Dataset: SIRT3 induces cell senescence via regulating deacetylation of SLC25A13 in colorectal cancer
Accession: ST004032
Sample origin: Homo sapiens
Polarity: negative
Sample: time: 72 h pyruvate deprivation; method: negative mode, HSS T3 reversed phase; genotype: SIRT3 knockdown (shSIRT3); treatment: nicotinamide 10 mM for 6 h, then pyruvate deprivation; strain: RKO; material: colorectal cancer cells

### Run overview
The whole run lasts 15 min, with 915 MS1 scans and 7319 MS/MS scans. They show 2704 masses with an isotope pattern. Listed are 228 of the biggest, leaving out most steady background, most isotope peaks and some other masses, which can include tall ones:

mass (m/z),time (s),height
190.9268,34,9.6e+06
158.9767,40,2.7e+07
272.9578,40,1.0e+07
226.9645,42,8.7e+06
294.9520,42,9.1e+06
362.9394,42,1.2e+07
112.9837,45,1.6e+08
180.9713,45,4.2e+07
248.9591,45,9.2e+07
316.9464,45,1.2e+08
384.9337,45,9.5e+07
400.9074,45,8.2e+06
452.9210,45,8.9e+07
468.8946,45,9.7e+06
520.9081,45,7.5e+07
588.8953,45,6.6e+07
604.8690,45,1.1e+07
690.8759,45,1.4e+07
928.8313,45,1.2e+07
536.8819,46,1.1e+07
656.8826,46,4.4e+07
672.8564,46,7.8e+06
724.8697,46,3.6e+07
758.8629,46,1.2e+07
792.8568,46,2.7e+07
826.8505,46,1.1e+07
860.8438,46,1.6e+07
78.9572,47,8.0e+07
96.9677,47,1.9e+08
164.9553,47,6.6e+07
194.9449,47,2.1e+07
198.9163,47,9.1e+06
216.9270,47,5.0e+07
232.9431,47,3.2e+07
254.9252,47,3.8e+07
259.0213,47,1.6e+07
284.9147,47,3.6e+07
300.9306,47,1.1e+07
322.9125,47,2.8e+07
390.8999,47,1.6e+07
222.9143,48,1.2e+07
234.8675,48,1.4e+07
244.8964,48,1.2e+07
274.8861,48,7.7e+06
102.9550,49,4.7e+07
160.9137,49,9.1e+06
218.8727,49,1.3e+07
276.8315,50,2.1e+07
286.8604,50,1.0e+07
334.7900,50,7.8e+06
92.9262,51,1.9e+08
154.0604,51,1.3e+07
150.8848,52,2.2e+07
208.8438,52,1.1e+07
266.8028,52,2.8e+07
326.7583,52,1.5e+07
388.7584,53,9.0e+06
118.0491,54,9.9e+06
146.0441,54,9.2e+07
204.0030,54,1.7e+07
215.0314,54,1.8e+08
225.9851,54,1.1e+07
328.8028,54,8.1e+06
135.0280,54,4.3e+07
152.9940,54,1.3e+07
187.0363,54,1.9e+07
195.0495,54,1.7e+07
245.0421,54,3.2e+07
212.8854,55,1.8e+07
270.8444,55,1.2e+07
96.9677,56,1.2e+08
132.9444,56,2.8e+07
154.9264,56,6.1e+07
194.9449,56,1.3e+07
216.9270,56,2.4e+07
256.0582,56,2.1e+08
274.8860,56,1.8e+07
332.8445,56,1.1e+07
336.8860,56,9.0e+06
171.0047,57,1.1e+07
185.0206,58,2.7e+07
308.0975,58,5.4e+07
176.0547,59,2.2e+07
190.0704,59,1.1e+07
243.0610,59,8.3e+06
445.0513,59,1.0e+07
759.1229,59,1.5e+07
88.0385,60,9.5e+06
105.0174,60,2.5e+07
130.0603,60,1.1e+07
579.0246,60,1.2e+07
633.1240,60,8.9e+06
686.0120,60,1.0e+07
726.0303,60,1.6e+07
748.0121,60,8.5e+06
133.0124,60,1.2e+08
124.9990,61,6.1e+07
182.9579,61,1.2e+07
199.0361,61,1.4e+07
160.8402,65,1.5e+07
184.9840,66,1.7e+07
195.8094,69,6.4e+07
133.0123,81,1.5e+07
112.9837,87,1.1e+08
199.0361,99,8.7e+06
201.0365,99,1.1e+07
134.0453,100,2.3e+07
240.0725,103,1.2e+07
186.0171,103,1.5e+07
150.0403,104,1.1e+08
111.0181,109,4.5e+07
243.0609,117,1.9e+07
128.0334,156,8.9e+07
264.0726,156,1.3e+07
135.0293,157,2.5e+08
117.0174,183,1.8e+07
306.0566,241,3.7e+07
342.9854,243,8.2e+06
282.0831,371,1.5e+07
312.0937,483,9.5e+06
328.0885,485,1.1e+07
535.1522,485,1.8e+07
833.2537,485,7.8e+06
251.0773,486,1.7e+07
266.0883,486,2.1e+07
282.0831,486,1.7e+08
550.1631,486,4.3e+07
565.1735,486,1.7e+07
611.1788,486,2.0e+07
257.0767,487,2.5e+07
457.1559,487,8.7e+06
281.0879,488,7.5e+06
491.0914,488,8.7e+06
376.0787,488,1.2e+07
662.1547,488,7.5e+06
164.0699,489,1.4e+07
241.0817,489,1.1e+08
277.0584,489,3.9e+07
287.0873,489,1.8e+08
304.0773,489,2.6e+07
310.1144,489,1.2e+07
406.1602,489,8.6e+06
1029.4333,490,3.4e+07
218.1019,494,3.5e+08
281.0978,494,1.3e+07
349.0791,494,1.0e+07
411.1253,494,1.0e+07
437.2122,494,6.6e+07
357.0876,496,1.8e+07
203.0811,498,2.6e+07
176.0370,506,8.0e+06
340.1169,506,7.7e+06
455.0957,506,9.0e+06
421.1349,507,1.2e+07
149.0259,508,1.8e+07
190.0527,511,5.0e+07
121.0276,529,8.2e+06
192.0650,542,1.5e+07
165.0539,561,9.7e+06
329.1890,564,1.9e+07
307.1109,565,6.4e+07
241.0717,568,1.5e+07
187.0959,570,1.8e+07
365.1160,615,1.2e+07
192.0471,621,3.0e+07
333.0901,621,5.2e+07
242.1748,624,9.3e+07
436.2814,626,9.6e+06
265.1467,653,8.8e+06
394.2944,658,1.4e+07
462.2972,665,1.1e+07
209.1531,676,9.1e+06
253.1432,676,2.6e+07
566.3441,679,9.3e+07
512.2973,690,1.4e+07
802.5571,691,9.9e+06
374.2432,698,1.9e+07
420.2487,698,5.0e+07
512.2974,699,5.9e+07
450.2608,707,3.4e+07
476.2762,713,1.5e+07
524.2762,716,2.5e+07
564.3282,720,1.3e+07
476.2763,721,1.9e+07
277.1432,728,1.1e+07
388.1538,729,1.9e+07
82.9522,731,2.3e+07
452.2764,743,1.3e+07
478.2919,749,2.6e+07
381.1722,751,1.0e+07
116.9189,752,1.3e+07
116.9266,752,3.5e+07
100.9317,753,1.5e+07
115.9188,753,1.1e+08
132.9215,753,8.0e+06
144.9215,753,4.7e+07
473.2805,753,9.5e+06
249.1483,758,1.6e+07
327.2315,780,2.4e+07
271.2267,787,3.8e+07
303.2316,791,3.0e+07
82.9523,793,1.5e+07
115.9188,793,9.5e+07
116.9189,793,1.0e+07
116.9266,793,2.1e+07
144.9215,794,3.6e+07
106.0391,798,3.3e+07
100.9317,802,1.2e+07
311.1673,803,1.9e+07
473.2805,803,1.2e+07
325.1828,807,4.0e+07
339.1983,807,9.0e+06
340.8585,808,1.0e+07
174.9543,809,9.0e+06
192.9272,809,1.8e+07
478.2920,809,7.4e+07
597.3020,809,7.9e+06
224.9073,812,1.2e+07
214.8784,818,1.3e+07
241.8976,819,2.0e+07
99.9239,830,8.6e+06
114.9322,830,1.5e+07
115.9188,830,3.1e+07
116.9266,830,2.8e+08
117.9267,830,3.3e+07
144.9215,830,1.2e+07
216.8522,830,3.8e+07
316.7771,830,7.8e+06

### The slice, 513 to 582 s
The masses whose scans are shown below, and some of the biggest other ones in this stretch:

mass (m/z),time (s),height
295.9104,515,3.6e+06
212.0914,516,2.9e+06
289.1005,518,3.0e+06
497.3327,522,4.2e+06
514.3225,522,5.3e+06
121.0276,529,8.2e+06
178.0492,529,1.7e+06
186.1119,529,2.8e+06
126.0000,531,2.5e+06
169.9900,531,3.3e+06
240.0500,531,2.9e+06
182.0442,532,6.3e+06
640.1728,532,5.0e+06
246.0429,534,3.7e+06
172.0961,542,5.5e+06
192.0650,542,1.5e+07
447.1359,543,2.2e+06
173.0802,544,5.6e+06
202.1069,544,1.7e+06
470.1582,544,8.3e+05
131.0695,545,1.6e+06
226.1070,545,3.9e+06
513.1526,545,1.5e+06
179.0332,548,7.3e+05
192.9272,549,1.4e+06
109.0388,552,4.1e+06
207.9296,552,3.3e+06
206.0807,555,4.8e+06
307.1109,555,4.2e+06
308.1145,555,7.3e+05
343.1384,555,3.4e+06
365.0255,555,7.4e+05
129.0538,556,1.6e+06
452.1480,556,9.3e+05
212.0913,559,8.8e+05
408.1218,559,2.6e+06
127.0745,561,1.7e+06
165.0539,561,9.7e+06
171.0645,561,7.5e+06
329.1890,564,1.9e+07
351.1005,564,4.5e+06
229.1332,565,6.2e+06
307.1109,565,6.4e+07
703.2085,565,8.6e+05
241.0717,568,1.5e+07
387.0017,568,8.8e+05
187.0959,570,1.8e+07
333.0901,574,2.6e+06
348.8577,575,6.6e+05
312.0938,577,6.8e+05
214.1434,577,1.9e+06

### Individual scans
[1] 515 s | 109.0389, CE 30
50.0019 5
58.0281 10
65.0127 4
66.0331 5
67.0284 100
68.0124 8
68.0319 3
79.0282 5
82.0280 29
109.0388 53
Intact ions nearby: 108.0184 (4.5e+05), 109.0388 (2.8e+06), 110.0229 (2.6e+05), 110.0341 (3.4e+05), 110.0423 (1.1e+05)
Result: Precursor loses HCN to 82.0280, C2H2O to 67.0284. No formula scored well. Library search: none.

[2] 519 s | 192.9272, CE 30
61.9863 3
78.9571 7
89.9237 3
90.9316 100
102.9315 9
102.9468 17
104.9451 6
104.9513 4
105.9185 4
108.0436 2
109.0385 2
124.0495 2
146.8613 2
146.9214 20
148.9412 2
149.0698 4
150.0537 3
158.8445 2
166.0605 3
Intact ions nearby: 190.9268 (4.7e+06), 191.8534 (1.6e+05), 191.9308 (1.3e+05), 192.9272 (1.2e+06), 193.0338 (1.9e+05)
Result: Reads as inorganic or metal-containing ion.

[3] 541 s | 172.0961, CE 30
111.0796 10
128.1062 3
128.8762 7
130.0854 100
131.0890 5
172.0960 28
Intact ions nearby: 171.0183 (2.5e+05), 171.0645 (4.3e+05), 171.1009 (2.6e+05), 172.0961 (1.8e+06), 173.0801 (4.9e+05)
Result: Likely formula C8H15NO3 ([M-H]-, ion C8H14NO3-). Much of the strong signal is not assigned to this ion.

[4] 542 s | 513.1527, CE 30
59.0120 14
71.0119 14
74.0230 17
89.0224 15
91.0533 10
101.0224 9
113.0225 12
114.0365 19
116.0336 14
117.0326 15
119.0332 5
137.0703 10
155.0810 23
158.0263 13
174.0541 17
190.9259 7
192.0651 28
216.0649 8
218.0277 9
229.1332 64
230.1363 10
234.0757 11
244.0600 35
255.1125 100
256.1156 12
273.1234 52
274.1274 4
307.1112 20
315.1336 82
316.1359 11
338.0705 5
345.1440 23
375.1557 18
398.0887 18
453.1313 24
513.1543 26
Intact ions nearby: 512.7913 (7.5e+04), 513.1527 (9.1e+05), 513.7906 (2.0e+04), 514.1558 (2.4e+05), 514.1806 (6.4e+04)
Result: Tentative composition C22H29N2O10S-.
Assigned peaks:
- 116.0336 C4H6NO3-
- 137.0703 C7H9N2O-
- 155.0810 C7H11N2O2-
- 158.0263 C6H8NO2S-
- 174.0541 C10H8NO2-
- 192.0651 C10H10NO3-
- 216.0649 C12H10NO3-
- 218.0277 C11H8NO2S-
- 229.1332 C14H17N2O-
- 234.0757 C12H12NO4-
- 244.0600 C13H10NO4-
- 255.1125 C15H15N2O2-
- 273.1234 C15H17N2O3-
- 398.0887 C17H20NO8S-
- 453.1313 C20H25N2O8S- (loss of C2H4O2)
- 513.1543 precursor

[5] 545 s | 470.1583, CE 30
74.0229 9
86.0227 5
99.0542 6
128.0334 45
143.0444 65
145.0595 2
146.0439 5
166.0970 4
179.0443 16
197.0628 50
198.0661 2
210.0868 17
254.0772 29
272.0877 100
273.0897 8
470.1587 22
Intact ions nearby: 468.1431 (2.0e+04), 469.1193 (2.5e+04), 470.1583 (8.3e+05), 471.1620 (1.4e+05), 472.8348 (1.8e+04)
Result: Composition C20H28N3O8S-; not identified further.
Assigned peaks:
- 143.0444 C5H7N2O3-
- 146.0439 C5H8NO4-
- 179.0443 C8H7N2O3-
- 197.0628 C10H13O2S-
- 210.0868 C9H12N3O3-
- 254.0772 C10H12N3O5-
- 272.0877 C10H14N3O6-
- 470.1587 precursor

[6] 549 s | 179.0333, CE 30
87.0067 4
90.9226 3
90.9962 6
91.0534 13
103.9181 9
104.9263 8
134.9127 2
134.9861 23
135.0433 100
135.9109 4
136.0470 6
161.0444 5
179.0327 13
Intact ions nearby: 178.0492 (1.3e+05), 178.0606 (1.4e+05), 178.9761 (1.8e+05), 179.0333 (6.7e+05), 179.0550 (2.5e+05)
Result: Precursor loses CO2 to 135.0433. No formula scored well. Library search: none.

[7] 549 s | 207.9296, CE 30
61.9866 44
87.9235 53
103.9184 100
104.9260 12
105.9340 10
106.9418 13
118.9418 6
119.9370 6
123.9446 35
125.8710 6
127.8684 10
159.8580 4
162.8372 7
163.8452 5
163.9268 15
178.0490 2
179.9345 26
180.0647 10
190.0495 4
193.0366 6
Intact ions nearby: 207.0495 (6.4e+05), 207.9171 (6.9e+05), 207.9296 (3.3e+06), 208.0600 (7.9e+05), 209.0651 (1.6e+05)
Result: Reads as inorganic or metal-containing ion.

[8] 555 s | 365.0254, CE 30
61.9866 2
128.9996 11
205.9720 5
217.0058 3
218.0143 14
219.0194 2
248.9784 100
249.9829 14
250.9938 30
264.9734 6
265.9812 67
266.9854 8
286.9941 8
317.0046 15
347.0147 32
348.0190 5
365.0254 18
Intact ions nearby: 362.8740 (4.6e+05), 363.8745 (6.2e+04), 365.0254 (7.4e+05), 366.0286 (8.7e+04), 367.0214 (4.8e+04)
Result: Precursor loses H2O to 347.0147. Formula candidates: C15H13N2O5S2- 0.51. If right, neutral C15H14N2O5S2, [M-H]-. If C15H13N2O5S2-: fragment formulas: 347.0147 C15H11N2O4S2-, 317.0046 C14H9N2O3S2-, 286.9941 C13H7N2O2S2-, 250.9938 C10H7N2O2S2-. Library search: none.

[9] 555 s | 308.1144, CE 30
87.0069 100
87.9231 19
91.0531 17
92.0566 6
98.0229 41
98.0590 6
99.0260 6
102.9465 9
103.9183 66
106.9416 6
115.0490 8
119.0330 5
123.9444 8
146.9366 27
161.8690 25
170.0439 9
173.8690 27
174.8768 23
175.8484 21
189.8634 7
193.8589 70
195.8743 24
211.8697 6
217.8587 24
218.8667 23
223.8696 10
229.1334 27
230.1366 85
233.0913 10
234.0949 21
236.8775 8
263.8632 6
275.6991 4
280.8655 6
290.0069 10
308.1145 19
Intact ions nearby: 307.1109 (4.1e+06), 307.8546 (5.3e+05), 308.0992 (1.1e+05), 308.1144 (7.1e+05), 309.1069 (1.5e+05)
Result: Tentative composition C15H19N2O3S-. What was isolated is the M+1 isotope of that ion. The spectrum may be mixed.

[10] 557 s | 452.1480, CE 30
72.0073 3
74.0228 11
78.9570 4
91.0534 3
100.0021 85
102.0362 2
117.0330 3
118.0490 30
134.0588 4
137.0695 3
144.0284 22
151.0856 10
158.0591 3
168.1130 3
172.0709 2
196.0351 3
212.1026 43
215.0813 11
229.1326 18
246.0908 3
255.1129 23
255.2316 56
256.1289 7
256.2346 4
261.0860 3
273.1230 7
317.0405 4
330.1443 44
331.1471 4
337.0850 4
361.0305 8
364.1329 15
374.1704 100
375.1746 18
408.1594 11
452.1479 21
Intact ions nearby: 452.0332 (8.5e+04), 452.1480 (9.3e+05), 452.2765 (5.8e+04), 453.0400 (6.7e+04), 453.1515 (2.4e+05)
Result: Tentative composition C20H26N3O7S-. This ion alone may not settle the call.
Assigned peaks:
- 144.0284 C5H6NO4-
- 212.1026 C9H14N3O3-
- 215.0813 C12H11N2O2-
- 229.1326 C14H17N2O-
- 256.1289 C11H18N3O4-
- 273.1230 C15H17N2O3-
- 330.1443 C17H20N3O4-
- 364.1329 C19H24O5S-•
- 374.1704 C19H24N3O5- (loss of CH2O2S)
- 452.1479 precursor

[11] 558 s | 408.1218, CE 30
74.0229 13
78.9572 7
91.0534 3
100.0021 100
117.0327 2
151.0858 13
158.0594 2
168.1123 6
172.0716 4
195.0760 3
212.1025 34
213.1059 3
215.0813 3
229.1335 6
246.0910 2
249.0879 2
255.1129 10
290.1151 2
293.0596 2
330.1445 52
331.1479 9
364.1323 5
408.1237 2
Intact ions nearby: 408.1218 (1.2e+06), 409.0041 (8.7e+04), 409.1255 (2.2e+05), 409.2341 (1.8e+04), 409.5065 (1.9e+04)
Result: Likely formula C18H23N3O6S ([M-H]-, ion C18H22N3O6S-). Much of the strong signal is not assigned to this ion.

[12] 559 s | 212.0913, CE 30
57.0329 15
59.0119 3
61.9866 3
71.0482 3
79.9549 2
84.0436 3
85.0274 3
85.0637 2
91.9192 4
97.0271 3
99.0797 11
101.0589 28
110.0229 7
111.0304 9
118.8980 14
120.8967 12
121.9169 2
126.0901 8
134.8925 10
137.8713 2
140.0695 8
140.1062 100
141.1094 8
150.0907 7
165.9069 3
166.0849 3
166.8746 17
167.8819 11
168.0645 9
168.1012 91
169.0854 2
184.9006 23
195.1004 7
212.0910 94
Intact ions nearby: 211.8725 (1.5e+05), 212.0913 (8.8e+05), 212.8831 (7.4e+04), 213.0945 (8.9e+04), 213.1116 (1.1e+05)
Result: Tentative composition C10H14NO4-.
Assigned peaks:
- 140.1062 C8H14NO- (loss of C2O3)
- 150.0907 C9H12NO- (loss of CH2O3)
- 168.1012 C9H14NO2- (loss of CO2)
- 212.0910 precursor

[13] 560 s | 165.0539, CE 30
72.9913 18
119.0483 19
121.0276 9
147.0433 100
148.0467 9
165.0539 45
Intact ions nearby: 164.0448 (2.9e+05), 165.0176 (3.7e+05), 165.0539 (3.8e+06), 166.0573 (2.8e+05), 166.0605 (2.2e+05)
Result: Precursor loses H2O to 147.0433, CH2O2 to 119.0483. No formula scored well. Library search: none.

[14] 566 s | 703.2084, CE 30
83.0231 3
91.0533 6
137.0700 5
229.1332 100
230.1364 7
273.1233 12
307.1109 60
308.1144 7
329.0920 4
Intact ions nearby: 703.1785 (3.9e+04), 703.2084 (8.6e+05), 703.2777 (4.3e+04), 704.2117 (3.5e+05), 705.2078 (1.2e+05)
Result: Tentative composition C32H39N4O10S2-.
Assigned peaks:
- 229.1332 C14H17N2O-
- 273.1233 C15H17N2O3-

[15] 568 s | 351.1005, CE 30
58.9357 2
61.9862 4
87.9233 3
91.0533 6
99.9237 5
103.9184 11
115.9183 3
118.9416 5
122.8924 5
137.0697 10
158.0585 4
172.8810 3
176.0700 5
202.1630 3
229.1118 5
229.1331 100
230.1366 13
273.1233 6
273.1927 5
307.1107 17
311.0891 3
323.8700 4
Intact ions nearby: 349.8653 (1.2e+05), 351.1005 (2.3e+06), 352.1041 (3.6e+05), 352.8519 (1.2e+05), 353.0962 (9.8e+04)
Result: Tentatively Benzylpenicilloic acid, CC1(C)SC(C(NC(=O)Cc2ccccc2)C(=O)O)NC1C(=O)O (C16H20N2O5S, [M-H]-).
Assigned peaks:
- 176.0700 C10H10NO2-
- 229.1331 C14H17N2O-
- 273.1233 C15H17N2O3- (loss of CH2O2S)
- 307.1107 C15H19N2O3S- (loss of CO2)
Ranked candidates for C16H20N2O5S [M-H]-:
- 0.68 Benzylpenicilloic acid, CC1(C)SC(C(NC(=O)Cc2ccccc2)C(=O)O)NC1C(=O)O
- 0.08 CC1(C)C(C(=O)O)N2C(=O)C(NC(=O)Cc3ccccc3)C2[SH]1O
- 0.24 other

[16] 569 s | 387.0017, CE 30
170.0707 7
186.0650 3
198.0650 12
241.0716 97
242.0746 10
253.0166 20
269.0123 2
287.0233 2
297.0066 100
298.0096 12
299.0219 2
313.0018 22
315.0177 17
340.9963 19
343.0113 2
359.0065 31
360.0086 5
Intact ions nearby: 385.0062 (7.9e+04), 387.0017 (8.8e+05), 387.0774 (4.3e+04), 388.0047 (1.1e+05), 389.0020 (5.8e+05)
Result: Precursor loses CO to 359.0065, CH2O2 to 340.9963, C2H2O3 to 313.0018. No formula scored well. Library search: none.

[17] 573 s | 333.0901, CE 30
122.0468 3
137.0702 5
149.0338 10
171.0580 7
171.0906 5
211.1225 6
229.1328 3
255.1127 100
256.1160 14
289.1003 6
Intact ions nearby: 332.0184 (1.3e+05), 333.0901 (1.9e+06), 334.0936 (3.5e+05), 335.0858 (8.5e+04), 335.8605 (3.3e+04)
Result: Likely formula C16H18N2O4S ([M-H]-, ion C16H17N2O4S-).
Assigned peaks:
- 137.0702 C7H9N2O-
- 149.0338 C7H5N2O2-
- 171.0580 C7H11N2OS-
- 211.1225 C14H15N2-
- 255.1127 C15H15N2O2- (loss of CH2O2S)
- 289.1003 C15H17N2O2S- (loss of CO2)
Ranked candidates for C16H18N2O4S [M-H]-:
- 0.35 benzylpenicillenic acid, CC(C)(S)C(NC=C1N=C(Cc2ccccc2)OC1=O)C(=O)O
- 0.19 Penicillin G, CC1(C)SC2C(NC(=O)Cc3ccccc3)C(=O)N2C1C(=O)O
- 0.06 benzylpenillic acid, CC1(C)SC2C(C(=O)O)N=C(Cc3ccccc3)N2C1C(=O)O
- 0.04 CC1(C)SC(C2N=C(Cc3ccccc3)OC2=O)NC1C(=O)O
- 0.36 other

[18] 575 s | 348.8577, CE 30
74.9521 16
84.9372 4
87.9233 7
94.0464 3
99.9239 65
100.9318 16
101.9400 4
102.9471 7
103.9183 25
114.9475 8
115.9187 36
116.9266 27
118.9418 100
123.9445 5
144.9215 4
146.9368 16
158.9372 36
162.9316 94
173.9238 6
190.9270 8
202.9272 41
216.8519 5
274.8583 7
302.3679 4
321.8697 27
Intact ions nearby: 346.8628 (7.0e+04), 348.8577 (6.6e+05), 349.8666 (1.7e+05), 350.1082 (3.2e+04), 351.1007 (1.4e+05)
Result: Reads as inorganic or metal-containing ion.

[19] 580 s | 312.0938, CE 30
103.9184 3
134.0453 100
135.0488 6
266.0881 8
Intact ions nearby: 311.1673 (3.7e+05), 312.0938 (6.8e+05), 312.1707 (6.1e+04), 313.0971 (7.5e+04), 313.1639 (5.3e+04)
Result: Composition C11H14N5O6-; not identified further.
Assigned peaks:
- 134.0453 C4H8NO4-
- 266.0881 C10H12N5O4- (loss of CH2O2)

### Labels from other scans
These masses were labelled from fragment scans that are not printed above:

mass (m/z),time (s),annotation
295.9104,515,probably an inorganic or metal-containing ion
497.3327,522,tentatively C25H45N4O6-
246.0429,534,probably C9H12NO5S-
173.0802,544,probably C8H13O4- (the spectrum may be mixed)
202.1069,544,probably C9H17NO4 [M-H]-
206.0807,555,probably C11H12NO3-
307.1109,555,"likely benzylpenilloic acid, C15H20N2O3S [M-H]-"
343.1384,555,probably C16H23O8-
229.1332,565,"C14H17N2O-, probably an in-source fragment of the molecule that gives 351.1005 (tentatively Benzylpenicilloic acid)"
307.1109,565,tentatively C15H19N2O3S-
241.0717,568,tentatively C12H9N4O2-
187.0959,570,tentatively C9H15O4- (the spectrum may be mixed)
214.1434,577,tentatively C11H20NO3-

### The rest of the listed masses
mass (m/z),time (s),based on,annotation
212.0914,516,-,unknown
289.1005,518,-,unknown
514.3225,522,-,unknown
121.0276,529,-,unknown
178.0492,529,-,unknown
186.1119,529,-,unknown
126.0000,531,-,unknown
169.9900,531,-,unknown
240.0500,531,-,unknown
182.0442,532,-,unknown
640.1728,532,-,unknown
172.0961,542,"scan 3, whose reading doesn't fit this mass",unknown
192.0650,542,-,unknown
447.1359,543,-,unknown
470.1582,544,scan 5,C20H28N3O8S-
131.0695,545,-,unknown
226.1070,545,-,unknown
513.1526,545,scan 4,tentatively C22H29N2O10S-
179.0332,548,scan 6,unknown
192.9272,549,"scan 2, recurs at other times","probably an inorganic or metal-containing ion (perhaps background, or a peak's tail)"
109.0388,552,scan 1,unknown
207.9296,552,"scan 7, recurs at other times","probably an inorganic or metal-containing ion (perhaps background, or a peak's tail)"
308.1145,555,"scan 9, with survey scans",probably an isotope peak of 307.1109
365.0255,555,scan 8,unknown
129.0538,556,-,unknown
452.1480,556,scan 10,tentatively C20H26N3O7S-
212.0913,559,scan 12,tentatively C10H14NO4-
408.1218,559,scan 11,probably C18H23N3O6S [M-H]- (the spectrum may be mixed)
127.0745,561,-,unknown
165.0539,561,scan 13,unknown
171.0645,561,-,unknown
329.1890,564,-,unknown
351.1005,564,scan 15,"tentatively Benzylpenicilloic acid, C16H20N2O5S [M-H]-"
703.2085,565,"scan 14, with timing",probably [2M-H]- of the molecule that gives 351.1005 (tentatively Benzylpenicilloic acid)
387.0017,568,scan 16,unknown
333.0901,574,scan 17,probably C16H18N2O4S [M-H]-
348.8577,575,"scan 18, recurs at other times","probably an inorganic or metal-containing ion (perhaps background, or a peak's tail)"
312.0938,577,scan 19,C11H14N5O6-

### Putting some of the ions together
- At 564 s, 3 masses probably come from one molecule, tentatively Benzylpenicilloic acid (C16H20N2O5S): 351.1005 [M-H]-, 703.2085 [2M-H]- and 229.1332 fragment.